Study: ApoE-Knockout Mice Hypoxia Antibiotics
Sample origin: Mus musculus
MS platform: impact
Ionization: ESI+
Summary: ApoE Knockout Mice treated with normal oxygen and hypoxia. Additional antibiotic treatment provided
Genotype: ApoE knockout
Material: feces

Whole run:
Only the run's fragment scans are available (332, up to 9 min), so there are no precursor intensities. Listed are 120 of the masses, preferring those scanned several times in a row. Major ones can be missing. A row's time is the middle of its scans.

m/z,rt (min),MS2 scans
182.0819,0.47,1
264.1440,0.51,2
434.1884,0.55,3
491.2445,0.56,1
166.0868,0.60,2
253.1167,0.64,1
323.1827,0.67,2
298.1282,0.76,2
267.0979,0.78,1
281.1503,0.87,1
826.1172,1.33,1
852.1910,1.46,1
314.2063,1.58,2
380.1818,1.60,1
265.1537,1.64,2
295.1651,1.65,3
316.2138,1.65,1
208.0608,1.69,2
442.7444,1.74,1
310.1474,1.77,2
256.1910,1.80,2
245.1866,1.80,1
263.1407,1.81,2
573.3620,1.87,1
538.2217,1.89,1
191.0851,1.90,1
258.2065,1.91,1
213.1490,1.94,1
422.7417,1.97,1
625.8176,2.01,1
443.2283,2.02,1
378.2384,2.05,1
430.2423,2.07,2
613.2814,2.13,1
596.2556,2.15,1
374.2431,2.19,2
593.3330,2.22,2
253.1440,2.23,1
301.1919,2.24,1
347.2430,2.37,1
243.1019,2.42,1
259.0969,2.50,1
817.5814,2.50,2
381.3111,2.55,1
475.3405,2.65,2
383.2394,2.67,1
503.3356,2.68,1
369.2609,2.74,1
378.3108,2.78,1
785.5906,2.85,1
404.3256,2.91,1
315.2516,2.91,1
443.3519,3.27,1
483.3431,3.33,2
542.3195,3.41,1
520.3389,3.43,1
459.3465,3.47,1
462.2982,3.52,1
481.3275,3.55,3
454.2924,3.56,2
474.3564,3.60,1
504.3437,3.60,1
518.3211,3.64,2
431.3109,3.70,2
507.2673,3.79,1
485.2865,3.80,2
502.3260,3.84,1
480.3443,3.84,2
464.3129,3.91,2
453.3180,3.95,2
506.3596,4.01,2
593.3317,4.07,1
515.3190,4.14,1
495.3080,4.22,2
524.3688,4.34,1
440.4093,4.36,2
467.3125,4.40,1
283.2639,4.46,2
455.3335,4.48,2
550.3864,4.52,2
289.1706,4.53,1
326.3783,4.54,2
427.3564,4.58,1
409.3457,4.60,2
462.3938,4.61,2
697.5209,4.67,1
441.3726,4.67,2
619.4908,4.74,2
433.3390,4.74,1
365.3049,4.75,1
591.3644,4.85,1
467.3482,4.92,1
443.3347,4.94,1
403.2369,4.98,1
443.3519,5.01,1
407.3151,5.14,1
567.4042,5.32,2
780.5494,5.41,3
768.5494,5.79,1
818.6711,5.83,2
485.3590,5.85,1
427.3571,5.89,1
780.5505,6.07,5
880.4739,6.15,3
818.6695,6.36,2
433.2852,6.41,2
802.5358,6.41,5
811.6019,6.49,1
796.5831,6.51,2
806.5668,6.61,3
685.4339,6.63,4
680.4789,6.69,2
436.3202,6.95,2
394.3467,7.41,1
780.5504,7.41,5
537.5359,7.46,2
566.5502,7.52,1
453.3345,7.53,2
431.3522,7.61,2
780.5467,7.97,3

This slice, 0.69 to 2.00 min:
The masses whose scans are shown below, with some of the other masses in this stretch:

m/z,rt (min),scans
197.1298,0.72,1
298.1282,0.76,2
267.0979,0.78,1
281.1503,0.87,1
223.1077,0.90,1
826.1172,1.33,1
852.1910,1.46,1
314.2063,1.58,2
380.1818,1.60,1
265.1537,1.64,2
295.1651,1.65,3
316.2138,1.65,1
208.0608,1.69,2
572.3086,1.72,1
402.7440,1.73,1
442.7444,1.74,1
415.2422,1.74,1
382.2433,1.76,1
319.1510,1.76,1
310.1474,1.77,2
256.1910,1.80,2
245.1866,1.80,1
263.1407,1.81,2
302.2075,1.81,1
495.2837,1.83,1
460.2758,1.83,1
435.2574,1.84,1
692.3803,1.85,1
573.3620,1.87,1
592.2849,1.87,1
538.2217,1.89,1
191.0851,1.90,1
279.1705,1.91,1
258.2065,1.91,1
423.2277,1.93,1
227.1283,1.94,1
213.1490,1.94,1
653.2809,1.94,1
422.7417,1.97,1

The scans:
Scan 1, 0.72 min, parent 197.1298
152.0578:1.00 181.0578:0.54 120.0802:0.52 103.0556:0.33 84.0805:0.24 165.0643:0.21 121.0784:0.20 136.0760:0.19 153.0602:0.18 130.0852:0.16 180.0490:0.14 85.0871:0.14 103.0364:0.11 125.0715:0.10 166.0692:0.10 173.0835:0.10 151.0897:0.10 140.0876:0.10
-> Best ion formula, uncertain: C10H17N2O2+. The call may need more than this one scan.

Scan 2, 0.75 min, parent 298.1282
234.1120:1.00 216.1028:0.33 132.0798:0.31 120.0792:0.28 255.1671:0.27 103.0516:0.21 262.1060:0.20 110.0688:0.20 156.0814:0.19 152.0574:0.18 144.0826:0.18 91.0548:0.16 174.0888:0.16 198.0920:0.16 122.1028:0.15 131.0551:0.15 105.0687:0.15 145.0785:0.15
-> Best ion formula, uncertain: C14H20NO6+. (p = 0.80).
Chance of each structure for C14H19NO6 [M+H]+: O=C(O)C(Cc1ccccc1)NCC(=O)C(O)C(O)CO 15% | Phenethylamine glucuronide, O=C(O)C1OC(NCCc2ccccc2)C(O)C(O)C1O 6% | not listed 79%
Fragment ions: 91.0548: C7H7+ | 105.0687: C8H9+ | 132.0798: C9H10N+ | 156.0814: C11H10N+ | 198.0920: C13H12NO+ | 216.1028: C13H14NO2+ | 234.1120: C13H16NO3+ (CH2O2 + H2O lost) | 262.1060: C14H16NO4+ (2 H2O lost)

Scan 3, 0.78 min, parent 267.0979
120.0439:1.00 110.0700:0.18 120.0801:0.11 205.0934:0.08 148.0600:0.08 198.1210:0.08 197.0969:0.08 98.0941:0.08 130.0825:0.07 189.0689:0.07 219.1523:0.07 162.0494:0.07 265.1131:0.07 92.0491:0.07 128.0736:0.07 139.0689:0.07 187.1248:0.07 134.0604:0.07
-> Likely formula C12H14N2O5 ([M+H]+, ion C12H15N2O5+). (p = 0.84).
Chance of each structure for C12H14N2O5 [M+H]+: Aminobenzoyl-glutamate, Nc1ccc(C(=O)NC(CCC(=O)O)C(=O)O)cc1 38% | not listed 62%
Fragment ions: 92.0491: C6H6N+ | 120.0439: C7H6NO+ | 120.0801: C8H10N+ | 134.0604: C8H8NO+ | 148.0600: C5H10NO4+

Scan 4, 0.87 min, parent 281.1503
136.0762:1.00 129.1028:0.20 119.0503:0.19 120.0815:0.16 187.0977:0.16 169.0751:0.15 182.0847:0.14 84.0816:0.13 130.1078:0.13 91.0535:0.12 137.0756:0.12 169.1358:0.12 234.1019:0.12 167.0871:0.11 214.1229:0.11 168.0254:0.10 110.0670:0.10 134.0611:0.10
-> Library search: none. Ranked ion formulas (unconfirmed): C14H21N2O4+, score 0.12. Small ions: 136.0762 C8H10NO+, 129.1028 C6H13N2O+, 120.0815 C8H10N+, 91.0535 C7H7+, 84.0816 C5H10N+.

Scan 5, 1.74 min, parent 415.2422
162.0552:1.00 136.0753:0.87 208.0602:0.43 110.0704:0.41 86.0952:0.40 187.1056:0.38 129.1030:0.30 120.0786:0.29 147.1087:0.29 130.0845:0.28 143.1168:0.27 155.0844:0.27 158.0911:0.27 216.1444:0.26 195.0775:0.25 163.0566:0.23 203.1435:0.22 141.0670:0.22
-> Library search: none. Ranked ion formulas (unconfirmed): C19H32N6NaO3+, score 0.31. Small ions: 129.1030 C6H13N2O+, 110.0704 C5H8N3+, 86.0952 C5H12N+.

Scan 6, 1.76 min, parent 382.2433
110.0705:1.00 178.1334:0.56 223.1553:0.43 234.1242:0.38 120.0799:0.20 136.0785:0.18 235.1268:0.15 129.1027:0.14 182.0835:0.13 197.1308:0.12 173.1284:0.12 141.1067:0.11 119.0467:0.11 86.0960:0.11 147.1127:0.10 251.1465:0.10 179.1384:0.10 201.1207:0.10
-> Tentatively CCC(C)C(NC(=O)C(Cc1cnc[nH]1)NC(=O)C(N)CC(C)C)C(=O)O or a related isomer (C18H31N5O4, [M+H]+). (p = 0.51). Class: Polypeptides.
Fragment ions: 86.0960: C5H12N+ | 110.0705: C5H8N3+ | 119.0467: C6H5N3+• | 120.0799: C8H10N+ | 129.1027: C6H13N2O+ | 147.1127: C6H15N2O2+ | 173.1284: C8H17N2O2+ | 178.1334: C10H16N3+ | 182.0835: C12H10N2+• | 197.1308: C15H17+ | 223.1553: C11H19N4O+ | 234.1242: C12H16N3O2+

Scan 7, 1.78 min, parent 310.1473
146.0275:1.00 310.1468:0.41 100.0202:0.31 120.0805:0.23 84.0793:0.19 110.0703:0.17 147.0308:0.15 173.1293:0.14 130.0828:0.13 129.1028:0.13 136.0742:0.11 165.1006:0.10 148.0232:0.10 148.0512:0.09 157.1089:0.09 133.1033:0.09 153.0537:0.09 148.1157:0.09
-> Best ion formula, uncertain: C16H24NO3S+. A better scan would help confirm this.

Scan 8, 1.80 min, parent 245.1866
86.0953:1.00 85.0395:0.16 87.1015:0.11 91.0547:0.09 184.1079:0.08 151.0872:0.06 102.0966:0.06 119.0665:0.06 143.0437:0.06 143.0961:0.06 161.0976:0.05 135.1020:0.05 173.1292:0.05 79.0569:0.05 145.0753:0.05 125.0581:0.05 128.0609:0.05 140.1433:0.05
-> Tentatively Leucylleucine, CC(C)CC(N)C(=O)NC(CC(C)C)C(=O)O or a related isomer (C12H24N2O3, [M+H]+). (p = 0.58). Class: Carboxylic acids and derivatives.
Chance of each structure for C12H24N2O3 [M+H]+: Leucylleucine, CC(C)CC(N)C(=O)NC(CC(C)C)C(=O)O 17% | not listed 83%
Fragment ions: 85.0395: C3H5N2O+ | 86.0953: C5H12N+ | 91.0547: C7H7+ | 135.1020: C6H15O3+ | 140.1433: C9H18N+ | 173.1292: C8H17N2O2+ (C4H8O lost)

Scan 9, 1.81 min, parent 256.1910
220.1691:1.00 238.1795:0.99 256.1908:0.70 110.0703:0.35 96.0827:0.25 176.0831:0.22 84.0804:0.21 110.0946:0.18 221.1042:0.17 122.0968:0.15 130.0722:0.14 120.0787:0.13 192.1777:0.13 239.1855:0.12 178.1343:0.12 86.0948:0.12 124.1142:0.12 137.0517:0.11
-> Likely formula C14H25NO3 ([M+H]+, ion C14H26NO3+). (p = 0.74).
Fragment ions: 84.0804: C5H10N+ | 122.0968: C8H12N+ | 178.1343: C12H18O+• | 220.1691: C14H22NO+ (2 H2O lost) | 238.1795: C14H24NO2+ (H2O lost) | 256.1908: precursor

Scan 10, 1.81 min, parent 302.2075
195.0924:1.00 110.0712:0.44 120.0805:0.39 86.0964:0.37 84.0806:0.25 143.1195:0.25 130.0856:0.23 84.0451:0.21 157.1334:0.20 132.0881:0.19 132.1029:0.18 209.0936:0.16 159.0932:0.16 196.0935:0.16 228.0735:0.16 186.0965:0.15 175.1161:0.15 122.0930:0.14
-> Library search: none. Formula: undetermined. Small ions: 120.0805 C8H10N+, 86.0964 C5H12N+, 84.0806 C5H10N+, 84.0451 C4H6NO+.

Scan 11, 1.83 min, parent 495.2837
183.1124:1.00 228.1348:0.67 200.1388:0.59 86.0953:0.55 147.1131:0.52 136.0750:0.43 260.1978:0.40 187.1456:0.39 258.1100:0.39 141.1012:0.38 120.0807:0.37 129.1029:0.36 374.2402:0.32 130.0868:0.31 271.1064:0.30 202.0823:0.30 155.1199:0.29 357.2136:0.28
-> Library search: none. Formula: undetermined. Small ions: 130.0868 C6H12NO2+, 129.1029 C6H13N2O+, 120.0807 C8H10N+, 86.0953 C5H12N+.

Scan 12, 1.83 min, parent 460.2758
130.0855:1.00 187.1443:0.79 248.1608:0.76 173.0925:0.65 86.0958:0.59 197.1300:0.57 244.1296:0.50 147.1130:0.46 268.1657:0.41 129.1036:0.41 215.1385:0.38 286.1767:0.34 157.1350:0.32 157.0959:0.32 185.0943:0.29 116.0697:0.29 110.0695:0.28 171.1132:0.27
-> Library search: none. Formula: undetermined. Small ions: 116.0697 C5H10NO2+, 86.0958 C5H12N+.

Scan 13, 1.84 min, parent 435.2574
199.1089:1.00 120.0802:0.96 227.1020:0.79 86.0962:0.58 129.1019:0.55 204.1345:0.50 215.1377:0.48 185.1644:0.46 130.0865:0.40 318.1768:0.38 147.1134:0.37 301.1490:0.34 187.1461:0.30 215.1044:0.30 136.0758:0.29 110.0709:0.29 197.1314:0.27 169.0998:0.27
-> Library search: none. Formula: undetermined. Small ions: 136.0758 C8H10NO+, 130.0865 C6H12NO2+, 120.0802 C8H10N+, 86.0962 C5H12N+.

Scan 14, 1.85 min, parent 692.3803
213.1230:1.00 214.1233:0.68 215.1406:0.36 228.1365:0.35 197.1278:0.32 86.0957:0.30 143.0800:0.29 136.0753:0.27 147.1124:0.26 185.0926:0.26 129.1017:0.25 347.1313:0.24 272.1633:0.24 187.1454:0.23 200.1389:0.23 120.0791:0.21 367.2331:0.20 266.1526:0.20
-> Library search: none. Formula: undetermined. Small ions: 147.1124 C6H15N2O2+, 86.0957 C5H12N+.

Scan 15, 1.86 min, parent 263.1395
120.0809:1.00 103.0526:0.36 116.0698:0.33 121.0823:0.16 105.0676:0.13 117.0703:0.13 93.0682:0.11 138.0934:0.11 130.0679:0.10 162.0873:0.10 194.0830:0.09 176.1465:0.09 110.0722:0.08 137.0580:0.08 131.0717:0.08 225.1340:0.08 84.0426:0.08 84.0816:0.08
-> Likely formula C14H18N2O3 ([M+H]+, ion C14H19N2O3+). (p = 0.80). Class: Carboxylic acids and derivatives.
Fragment ions: 84.0816: C5H10N+ | 116.0698: C5H10NO2+ | 120.0809: C8H10N+

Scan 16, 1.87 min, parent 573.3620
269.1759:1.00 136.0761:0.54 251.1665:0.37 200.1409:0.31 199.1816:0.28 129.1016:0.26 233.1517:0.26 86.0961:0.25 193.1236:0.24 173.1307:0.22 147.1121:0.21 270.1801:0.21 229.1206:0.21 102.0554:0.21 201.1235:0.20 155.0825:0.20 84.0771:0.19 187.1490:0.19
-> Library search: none. Formula: undetermined. Small ions: 147.1121 C6H15N2O2+, 136.0761 C8H10NO+, 102.0554 C4H8NO2+, 86.0961 C5H12N+.

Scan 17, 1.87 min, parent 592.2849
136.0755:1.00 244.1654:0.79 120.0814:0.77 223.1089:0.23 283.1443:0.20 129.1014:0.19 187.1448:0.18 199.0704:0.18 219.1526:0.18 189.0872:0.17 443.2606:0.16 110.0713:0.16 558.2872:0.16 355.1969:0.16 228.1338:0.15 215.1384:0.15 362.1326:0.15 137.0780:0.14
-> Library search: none. Formula: undetermined. Small ions: 120.0814 C8H10N+.

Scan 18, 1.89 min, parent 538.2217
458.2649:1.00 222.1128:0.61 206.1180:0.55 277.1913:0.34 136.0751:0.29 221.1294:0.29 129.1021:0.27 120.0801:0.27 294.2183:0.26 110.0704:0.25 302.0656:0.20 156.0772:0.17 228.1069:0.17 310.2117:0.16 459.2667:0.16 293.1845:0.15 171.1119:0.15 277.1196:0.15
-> Likely formula C25H35N3O8S ([M+H]+, ion C25H36N3O8S+). A better scan would help confirm this. (p = 0.78).
Fragment ions: 110.0704: C5H8N3+ | 120.0801: C8H10N+ | 129.1021: C6H13N2O+ | 136.0751: C8H10NO+ | 156.0772: C6H10N3O2+ | 171.1119: C8H15N2O2+ | 206.1180: C12H16NO2+ | 221.1294: C12H17N2O2+ | 222.1128: C12H16NO3+ | 228.1069: C7H18NO7+ | 277.1196: C11H21N2O4S+ | 277.1913: C16H25N2O2+ | 293.1845: C16H25N2O3+ | 310.2117: C16H28N3O3+ | 458.2649: C25H36N3O5+ (SO3 lost)

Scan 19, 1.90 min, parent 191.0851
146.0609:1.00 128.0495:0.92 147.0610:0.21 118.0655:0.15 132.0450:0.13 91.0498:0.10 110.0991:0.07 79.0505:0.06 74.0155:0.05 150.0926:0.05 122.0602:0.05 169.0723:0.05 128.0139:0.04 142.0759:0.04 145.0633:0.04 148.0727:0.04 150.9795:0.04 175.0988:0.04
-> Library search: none. Formula: undetermined.

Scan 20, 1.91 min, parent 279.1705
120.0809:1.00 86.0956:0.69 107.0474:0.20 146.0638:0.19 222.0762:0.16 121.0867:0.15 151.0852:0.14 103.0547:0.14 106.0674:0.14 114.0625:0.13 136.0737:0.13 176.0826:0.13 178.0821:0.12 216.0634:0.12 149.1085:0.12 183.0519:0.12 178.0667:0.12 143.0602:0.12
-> Likely formula C15H22N2O3 ([M+H]+, ion C15H23N2O3+). (p = 0.81).
Chance of each structure for C15H22N2O3 [M+H]+: H-Leu-Phe-OH, CC(C)CC(N)C(=O)NC(Cc1ccccc1)C(=O)O 10% | H-Ile-Phe, CCC(C)C(N)C(=O)NC(Cc1ccccc1)C(=O)O 3% | not listed 87%
Fragment ions: 86.0956: C5H12N+ | 103.0547: C8H7+ | 120.0809: C8H10N+ | 143.0602: C9H7N2+ | 151.0852: C8H11N2O+ | 176.0826: C11H12O2+•

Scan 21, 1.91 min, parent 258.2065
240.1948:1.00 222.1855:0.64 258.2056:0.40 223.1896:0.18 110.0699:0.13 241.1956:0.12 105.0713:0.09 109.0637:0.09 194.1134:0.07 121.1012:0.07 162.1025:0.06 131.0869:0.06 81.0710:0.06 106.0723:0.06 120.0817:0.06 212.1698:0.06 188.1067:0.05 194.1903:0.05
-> Likely formula C14H27NO3 ([M+H]+, ion C14H28NO3+). (p = 0.88).
Chance of each structure for C14H27NO3 [M+H]+: CC1NC(CCCCCCCC(=O)O)CCC1O 12% | not listed 88%
Fragment ions: 109.0637: C7H9O+ | 121.1012: C9H13+ | 194.1903: C13H24N+ (CH2O2 + H2O lost) | 222.1855: C14H24NO+ (2 H2O lost) | 240.1948: C14H26NO2+ (H2O lost) | 258.2056: precursor

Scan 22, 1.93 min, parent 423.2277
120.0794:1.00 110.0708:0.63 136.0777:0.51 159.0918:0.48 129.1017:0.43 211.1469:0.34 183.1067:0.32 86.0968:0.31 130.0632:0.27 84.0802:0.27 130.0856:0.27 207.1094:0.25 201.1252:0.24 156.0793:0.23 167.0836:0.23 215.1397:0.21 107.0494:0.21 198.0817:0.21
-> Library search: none. Formula: undetermined. Small ions: 110.0708 C5H8N3+, 107.0494 C7H7O+, 86.0968 C5H12N+, 84.0802 C5H10N+.

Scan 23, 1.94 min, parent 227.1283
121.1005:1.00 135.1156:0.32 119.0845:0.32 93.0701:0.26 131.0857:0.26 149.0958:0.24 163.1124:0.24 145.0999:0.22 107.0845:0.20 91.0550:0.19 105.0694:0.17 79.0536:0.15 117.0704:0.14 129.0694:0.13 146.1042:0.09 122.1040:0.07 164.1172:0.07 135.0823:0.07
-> Likely formula C12H18O4 ([M+H]+, ion C12H19O4+). (p = 0.90).
Chance of each structure for C12H18O4 [M+H]+: 12-hydroxyjasmonic acid, O=C(O)CC1CCC(=O)C1CC=CCCO 16% | 5-[4-(5-oxooxolan-2-yl)butyl]oxolan-2-one, O=C1CCC(CCCCC2CCC(=O)O2)O1 10% | 3-(2-oxo-1-oxaspiro[4.5]decan-4-yl)propanoic acid, O=C(O)CCC1CC(=O)OC12CCCCC2 3% | not listed 71%
Fragment ions: 79.0536: C6H7+ | 91.0550: C7H7+ | 93.0701: C7H9+ | 105.0694: C8H9+ | 107.0845: C8H11+ | 117.0704: C9H9+ | 119.0845: C9H11+ | 121.1005: C9H13+ | 129.0694: C10H9+ | 131.0857: C10H11+ | 135.1156: C10H15+ (C2H4O4 lost) | 145.0999: C11H13+ | 149.0958: C10H13O+ (C2H6O3 lost) | 163.1124: C11H15O+ (CH2O2 + H2O lost)

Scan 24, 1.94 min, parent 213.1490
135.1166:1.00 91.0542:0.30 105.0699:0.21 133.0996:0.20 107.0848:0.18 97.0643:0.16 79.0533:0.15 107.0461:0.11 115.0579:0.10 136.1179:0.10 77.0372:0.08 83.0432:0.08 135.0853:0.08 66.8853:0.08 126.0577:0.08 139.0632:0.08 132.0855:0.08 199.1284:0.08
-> Best ion formula, uncertain: C12H21O3+. (p = 0.89).
Fragment ions: 79.0533: C6H7+ | 91.0542: C7H7+ | 97.0643: C6H9O+ | 105.0699: C8H9+ | 107.0848: C8H11+ | 135.1166: C10H15+ (C2H6O3 lost)

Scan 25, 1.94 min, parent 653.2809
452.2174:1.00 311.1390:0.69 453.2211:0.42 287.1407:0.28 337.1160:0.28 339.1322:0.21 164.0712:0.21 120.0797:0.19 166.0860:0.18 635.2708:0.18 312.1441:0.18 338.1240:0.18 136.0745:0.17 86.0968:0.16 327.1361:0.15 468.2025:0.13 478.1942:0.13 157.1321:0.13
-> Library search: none. Formula: undetermined. Neutral losses: H2O to 635.2708. Small ions: 86.0968 C5H12N+.

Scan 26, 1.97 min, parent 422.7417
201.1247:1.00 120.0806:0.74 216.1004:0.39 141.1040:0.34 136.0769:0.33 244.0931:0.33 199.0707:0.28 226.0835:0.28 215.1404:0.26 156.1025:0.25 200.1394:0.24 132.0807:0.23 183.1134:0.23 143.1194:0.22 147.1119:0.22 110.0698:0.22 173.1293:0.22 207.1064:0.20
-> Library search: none. Formula: undetermined. Small ions: 156.1025 C8H14NO2+, 147.1119 C6H15N2O2+, 132.0807 C9H10N+, 120.0806 C8H10N+.

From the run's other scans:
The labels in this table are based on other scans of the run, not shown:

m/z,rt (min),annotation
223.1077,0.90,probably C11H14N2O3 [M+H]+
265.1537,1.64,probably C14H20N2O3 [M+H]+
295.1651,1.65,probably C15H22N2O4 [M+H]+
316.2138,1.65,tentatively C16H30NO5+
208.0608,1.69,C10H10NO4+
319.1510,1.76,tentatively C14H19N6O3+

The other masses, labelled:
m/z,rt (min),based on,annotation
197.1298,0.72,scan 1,tentatively C10H17N2O2+
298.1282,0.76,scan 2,tentatively C14H20NO6+
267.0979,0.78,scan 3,probably C12H14N2O5 [M+H]+
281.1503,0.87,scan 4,unlabelled
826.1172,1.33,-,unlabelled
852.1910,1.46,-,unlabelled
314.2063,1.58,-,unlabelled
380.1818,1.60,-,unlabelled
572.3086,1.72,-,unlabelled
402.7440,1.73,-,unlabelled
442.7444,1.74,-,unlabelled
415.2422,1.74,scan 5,unlabelled
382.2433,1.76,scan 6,"tentatively CCC(C)C(NC(=O)C(Cc1cnc[nH]1)NC(=O)C(N)CC(C)C)C(=O)O or an isomer, C18H31N5O4 [M+H]+"
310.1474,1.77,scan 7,tentatively C16H24NO3S+
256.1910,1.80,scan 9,probably C14H25NO3 [M+H]+
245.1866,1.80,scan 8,"tentatively Leucylleucine or an isomer, C12H24N2O3 [M+H]+"
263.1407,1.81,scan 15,probably C14H18N2O3 [M+H]+
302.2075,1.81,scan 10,unlabelled
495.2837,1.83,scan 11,unlabelled
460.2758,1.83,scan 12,unlabelled
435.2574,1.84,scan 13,unlabelled
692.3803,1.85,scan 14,unlabelled
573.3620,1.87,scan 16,unlabelled
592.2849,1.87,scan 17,unlabelled
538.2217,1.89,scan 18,probably C25H35N3O8S [M+H]+
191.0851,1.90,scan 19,unlabelled
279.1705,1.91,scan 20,probably C15H22N2O3 [M+H]+
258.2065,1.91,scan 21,probably C14H27NO3 [M+H]+
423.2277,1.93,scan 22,unlabelled
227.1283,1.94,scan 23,probably C12H18O4 [M+H]+
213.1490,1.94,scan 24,tentatively C12H21O3+
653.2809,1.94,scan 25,unlabelled
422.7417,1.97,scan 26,unlabelled